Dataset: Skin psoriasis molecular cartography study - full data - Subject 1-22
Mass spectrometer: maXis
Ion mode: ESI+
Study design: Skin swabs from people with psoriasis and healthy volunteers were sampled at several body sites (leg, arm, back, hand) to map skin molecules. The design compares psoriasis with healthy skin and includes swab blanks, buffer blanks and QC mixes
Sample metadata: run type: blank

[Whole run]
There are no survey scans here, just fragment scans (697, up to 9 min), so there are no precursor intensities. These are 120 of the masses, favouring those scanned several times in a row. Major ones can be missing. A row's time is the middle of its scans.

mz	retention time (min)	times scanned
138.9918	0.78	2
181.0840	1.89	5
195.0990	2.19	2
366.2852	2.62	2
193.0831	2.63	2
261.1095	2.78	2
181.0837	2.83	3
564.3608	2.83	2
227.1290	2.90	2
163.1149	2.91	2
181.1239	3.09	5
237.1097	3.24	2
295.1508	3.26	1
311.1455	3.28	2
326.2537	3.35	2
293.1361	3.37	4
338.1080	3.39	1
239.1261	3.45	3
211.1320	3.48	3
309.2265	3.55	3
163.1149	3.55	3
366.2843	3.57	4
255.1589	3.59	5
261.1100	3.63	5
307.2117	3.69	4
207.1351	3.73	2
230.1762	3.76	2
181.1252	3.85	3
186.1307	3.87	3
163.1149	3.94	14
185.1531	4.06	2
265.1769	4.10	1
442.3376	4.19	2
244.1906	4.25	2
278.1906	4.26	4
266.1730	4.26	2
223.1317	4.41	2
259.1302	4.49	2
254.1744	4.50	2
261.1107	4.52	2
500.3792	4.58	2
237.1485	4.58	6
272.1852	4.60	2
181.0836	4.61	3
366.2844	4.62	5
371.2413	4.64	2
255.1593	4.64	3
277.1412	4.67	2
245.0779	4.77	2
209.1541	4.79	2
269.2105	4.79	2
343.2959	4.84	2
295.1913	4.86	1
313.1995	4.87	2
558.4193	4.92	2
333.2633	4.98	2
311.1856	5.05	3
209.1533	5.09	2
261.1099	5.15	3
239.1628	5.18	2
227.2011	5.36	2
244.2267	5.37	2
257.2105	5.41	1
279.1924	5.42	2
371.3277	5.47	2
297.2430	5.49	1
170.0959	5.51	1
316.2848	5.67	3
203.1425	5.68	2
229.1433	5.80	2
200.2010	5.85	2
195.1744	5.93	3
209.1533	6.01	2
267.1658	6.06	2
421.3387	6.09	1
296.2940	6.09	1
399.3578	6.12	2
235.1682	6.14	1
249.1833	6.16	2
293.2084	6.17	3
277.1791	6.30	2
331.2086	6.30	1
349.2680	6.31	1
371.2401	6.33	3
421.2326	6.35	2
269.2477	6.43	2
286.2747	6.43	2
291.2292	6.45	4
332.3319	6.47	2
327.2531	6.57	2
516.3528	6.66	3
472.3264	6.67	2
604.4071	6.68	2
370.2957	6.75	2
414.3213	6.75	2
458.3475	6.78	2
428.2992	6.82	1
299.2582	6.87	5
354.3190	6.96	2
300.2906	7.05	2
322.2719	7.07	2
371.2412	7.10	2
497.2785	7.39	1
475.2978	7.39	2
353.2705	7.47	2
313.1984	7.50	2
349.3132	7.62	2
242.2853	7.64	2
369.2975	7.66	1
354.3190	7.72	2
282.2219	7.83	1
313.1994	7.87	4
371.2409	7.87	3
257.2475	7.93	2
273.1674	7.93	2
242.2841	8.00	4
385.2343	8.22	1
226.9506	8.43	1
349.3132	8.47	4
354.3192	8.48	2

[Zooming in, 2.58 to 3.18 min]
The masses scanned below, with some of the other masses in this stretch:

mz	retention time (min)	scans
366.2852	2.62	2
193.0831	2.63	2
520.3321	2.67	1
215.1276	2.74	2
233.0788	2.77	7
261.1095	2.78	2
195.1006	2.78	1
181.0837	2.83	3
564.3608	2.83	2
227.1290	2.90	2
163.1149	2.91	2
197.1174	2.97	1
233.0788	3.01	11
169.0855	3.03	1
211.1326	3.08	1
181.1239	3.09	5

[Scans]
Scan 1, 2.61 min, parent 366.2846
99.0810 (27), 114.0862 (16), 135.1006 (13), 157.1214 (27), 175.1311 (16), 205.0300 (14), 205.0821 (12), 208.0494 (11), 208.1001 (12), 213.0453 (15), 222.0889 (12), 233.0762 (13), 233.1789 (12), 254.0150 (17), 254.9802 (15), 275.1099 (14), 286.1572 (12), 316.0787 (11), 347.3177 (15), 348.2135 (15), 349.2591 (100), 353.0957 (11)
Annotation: Best ion formula, uncertain: C18H40NO6+.

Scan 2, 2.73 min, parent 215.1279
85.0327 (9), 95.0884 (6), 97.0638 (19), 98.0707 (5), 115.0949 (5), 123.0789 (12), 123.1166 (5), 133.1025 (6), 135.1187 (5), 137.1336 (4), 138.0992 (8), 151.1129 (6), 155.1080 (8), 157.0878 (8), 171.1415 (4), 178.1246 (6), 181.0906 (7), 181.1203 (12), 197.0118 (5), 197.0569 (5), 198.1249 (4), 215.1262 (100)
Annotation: Best ion formula, uncertain: C11H19O4+. This scan alone may not settle the call.

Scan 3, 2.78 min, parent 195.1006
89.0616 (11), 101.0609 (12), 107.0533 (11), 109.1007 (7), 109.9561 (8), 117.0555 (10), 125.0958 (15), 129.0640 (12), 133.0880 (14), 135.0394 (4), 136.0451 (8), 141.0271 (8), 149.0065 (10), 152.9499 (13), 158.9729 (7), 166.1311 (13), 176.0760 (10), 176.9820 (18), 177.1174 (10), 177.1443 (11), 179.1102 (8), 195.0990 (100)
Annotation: Neutral losses: C3H2O3 to 109.1007. Low-mass fragments fit 109.1007 C8H13+.

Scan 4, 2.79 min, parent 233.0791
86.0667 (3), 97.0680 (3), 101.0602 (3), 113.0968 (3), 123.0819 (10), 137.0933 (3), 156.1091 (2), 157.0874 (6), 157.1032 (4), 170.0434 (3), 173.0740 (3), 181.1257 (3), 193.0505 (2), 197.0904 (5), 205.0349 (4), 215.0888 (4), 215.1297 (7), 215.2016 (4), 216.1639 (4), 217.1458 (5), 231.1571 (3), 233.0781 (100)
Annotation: Best ion formula, uncertain: C11H14NaO4+. This scan alone may not settle the call.

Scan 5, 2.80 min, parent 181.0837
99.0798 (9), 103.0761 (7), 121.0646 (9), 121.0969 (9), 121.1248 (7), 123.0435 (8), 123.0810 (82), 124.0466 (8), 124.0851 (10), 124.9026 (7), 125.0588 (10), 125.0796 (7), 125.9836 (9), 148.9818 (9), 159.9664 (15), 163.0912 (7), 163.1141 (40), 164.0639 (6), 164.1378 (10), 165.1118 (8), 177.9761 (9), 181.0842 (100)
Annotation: Low-mass fragments fit 103.0761 C5H11O2+.

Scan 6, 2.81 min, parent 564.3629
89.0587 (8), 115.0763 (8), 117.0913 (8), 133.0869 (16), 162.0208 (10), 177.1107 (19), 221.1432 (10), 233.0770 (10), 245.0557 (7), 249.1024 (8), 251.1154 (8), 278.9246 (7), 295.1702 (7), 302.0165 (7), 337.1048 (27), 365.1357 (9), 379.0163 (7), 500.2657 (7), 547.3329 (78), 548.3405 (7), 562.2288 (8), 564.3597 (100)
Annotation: [M+NH4]+ of C24H50O13, probably dodecaethylene glycol, OCCOCCOCCOCCOCCOCCOCCOCCOCCOCCOCCOCCO. Estimated probability 0.74. Class: Organooxygen compounds. This scan alone may not settle the call.
Assigned peaks: 564.3597 C24H54NO13+ precursor; 547.3329 C24H51O13+; 295.1702 C20H23O2+; 251.1154 C13H17NO4+•; 177.1107 C8H17O4+ (*CCOCCOCCOCCO); 133.0869 C6H13O3+ (*CCOCCOCCO); 117.0913 C6H13O2+; 115.0763 C6H11O2+; 89.0587 C4H9O2+ (*CCOCCO)
Chance of each structure for C24H50O13 [M+NH4]+: dodecaethylene glycol, OCCOCCOCCOCCOCCOCCOCCOCCOCCOCCOCCOCCO 74%; not listed 26%

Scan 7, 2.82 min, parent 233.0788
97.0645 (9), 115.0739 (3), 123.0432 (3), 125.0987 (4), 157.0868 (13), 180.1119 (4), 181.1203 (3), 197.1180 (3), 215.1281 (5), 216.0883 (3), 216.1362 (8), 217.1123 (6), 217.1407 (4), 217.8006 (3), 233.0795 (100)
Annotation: Best ion formula, uncertain: C11H14NaO4+. This scan alone may not settle the call.

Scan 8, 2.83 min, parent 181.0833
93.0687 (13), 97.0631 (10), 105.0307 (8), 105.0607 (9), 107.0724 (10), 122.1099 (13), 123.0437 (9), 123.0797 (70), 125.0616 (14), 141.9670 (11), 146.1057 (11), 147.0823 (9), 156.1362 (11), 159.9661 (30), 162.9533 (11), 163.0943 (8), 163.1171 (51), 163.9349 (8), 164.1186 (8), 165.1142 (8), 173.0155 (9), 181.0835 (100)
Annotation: Best ion formula, uncertain: C8H14NaO3+. This spectrum alone may not be enough to confirm it.

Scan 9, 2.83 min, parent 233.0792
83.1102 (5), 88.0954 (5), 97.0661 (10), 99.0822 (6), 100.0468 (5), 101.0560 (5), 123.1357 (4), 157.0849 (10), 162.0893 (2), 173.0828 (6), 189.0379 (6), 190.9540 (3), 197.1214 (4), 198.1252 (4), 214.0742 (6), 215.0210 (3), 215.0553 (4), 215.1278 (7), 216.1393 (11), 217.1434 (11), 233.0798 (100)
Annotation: Best ion formula, uncertain: C11H14NaO4+. This scan alone may not settle the call.

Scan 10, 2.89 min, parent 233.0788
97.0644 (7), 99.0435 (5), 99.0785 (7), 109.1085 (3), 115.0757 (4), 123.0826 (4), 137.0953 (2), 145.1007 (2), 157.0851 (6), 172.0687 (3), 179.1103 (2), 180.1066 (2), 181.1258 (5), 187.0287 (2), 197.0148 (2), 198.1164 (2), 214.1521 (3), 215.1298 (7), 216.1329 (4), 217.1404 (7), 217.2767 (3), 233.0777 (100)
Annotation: Best ion formula, uncertain: C11H14NaO4+. This scan alone may not settle the call.

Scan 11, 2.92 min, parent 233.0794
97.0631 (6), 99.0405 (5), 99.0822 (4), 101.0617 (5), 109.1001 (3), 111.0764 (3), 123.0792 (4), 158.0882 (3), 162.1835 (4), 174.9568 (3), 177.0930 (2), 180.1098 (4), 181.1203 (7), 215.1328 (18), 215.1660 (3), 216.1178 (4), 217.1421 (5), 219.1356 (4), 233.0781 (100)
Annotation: Best ion formula, uncertain: C11H14NaO4+. This scan alone may not settle the call.

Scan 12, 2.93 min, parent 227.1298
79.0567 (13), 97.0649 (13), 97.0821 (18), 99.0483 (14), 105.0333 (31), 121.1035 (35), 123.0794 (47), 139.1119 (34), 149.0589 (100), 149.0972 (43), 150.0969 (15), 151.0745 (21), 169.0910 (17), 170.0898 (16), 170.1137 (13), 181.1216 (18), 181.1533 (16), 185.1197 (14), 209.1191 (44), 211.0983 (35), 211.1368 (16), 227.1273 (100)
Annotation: Neutral losses: H2O to 209.1191, C2H2O to 185.1197. Low-mass fragments fit 149.0972 C10H13O+.

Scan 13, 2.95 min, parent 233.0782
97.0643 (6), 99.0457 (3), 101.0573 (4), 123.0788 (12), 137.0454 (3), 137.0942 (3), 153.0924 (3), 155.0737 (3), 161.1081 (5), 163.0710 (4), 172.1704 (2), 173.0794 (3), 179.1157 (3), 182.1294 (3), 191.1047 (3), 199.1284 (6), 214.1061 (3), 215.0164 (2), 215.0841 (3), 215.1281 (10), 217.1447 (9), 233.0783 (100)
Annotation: Likely formula C11H14O4 ([M+Na]+, ion C11H14NaO4+).

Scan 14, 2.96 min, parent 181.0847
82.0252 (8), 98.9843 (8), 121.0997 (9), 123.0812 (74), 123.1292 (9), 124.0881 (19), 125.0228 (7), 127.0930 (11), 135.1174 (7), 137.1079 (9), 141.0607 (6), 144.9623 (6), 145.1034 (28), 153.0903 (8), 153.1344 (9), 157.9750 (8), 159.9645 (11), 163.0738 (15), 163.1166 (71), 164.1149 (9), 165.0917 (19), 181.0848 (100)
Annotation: Best ion formula, uncertain: C10H13O3+. This spectrum alone may not be enough to confirm it.

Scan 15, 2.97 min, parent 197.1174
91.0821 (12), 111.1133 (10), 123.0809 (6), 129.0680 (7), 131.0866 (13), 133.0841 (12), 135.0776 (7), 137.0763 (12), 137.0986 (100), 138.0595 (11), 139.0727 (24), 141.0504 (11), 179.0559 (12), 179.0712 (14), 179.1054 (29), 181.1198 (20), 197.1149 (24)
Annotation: Best ion formula, uncertain: C11H17O3+. This spectrum alone may not be enough to confirm it. Some main peaks are unassigned, so the spectrum may be mixed.

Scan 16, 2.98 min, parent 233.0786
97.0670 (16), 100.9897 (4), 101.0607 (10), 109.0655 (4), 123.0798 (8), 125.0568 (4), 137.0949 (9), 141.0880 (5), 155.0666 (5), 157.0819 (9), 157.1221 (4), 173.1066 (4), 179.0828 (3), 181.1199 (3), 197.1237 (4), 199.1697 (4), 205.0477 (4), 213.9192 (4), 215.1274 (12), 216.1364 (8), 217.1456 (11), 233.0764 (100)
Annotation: Best ion formula, uncertain: C11H14NaO4+. This scan alone may not settle the call.

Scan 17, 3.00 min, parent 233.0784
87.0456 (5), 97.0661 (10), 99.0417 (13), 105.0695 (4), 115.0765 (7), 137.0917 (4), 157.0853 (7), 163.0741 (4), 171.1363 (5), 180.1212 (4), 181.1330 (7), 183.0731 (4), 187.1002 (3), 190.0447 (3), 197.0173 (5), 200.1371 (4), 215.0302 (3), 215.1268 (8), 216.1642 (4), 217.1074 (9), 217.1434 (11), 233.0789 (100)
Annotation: Best ion formula, uncertain: C11H14NaO4+.

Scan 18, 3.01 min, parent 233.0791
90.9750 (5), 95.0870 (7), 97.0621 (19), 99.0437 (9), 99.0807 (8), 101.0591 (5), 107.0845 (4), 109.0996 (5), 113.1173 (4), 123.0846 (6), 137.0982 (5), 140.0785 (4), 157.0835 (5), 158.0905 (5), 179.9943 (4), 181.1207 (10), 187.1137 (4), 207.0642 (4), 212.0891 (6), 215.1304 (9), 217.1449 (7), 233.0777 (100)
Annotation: Best ion formula, uncertain: C11H14NaO4+. This scan alone may not settle the call.

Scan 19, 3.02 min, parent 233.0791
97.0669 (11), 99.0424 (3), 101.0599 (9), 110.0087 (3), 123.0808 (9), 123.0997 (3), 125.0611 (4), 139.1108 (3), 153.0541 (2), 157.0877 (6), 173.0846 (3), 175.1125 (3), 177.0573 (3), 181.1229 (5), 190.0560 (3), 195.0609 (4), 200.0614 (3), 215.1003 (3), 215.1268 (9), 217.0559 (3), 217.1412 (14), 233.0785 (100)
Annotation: Best ion formula, uncertain: C11H14NaO4+. This scan alone may not settle the call.

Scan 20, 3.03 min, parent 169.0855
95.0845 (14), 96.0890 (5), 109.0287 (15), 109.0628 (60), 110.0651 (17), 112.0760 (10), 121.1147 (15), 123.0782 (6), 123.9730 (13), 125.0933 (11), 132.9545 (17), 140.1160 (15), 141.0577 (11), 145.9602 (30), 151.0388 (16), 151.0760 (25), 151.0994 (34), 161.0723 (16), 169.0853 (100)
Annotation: Best ion formula, uncertain: C9H13O3+. Some main peaks are unassigned, so the spectrum may be mixed.

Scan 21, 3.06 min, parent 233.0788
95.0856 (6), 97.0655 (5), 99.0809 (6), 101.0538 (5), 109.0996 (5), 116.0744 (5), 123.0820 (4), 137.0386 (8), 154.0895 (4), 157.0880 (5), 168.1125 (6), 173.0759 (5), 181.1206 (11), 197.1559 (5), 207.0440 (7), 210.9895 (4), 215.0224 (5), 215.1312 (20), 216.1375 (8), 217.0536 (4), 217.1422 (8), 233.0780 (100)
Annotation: Best ion formula, uncertain: C11H14NaO4+. This scan alone may not settle the call.

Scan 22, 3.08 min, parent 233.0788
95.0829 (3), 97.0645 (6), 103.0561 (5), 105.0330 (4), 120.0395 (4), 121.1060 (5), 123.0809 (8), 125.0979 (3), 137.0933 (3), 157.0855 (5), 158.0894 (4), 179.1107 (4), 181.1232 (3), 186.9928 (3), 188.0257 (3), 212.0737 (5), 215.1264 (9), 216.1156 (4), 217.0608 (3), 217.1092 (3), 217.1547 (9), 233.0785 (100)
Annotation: Best ion formula, uncertain: C11H14NaO4+. This scan alone may not settle the call.

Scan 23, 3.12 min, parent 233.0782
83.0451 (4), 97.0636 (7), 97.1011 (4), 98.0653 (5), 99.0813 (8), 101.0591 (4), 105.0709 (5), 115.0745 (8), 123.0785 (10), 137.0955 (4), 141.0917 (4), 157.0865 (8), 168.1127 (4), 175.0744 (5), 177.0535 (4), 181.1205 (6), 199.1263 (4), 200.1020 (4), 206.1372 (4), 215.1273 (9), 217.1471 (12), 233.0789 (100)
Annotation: Best ion formula, uncertain: C11H14NaO4+.

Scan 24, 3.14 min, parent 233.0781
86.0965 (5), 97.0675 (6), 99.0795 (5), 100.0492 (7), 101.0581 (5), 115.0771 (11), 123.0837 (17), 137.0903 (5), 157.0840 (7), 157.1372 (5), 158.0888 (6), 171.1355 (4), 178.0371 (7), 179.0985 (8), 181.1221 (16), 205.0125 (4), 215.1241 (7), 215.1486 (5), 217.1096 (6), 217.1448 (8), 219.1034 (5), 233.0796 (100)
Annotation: Low-mass fragments fit 100.0492 C3H6N3O+, 86.0965 C5H12N+. Commonly read as 86.0965 (leucine or isoleucine immonium), though other structures fit.

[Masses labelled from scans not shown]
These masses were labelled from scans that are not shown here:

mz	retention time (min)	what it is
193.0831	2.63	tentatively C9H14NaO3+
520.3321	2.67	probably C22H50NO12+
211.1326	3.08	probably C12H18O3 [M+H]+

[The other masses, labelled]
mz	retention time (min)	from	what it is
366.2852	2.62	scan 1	tentatively C18H40NO6+
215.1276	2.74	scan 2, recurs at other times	tentatively C11H19O4+ (perhaps background, or a peak's tail)
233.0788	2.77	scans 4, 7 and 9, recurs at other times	tentatively C11H14NaO4+ (perhaps background, or a peak's tail)
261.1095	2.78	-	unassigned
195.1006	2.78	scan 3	unassigned
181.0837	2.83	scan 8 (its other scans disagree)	tentatively C8H14NaO3+
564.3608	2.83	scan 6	likely dodecaethylene glycol, C24H50O13 [M+NH4]+, usually a lab contaminant
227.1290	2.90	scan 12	unassigned
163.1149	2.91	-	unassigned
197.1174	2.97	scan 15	tentatively C11H17O3+ (the spectrum may be mixed)
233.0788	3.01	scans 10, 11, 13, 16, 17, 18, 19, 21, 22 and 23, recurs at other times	probably C11H14O4 [M+Na]+ (perhaps background, or a peak's tail)
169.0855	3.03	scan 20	tentatively C9H13O3+ (the spectrum may be mixed)
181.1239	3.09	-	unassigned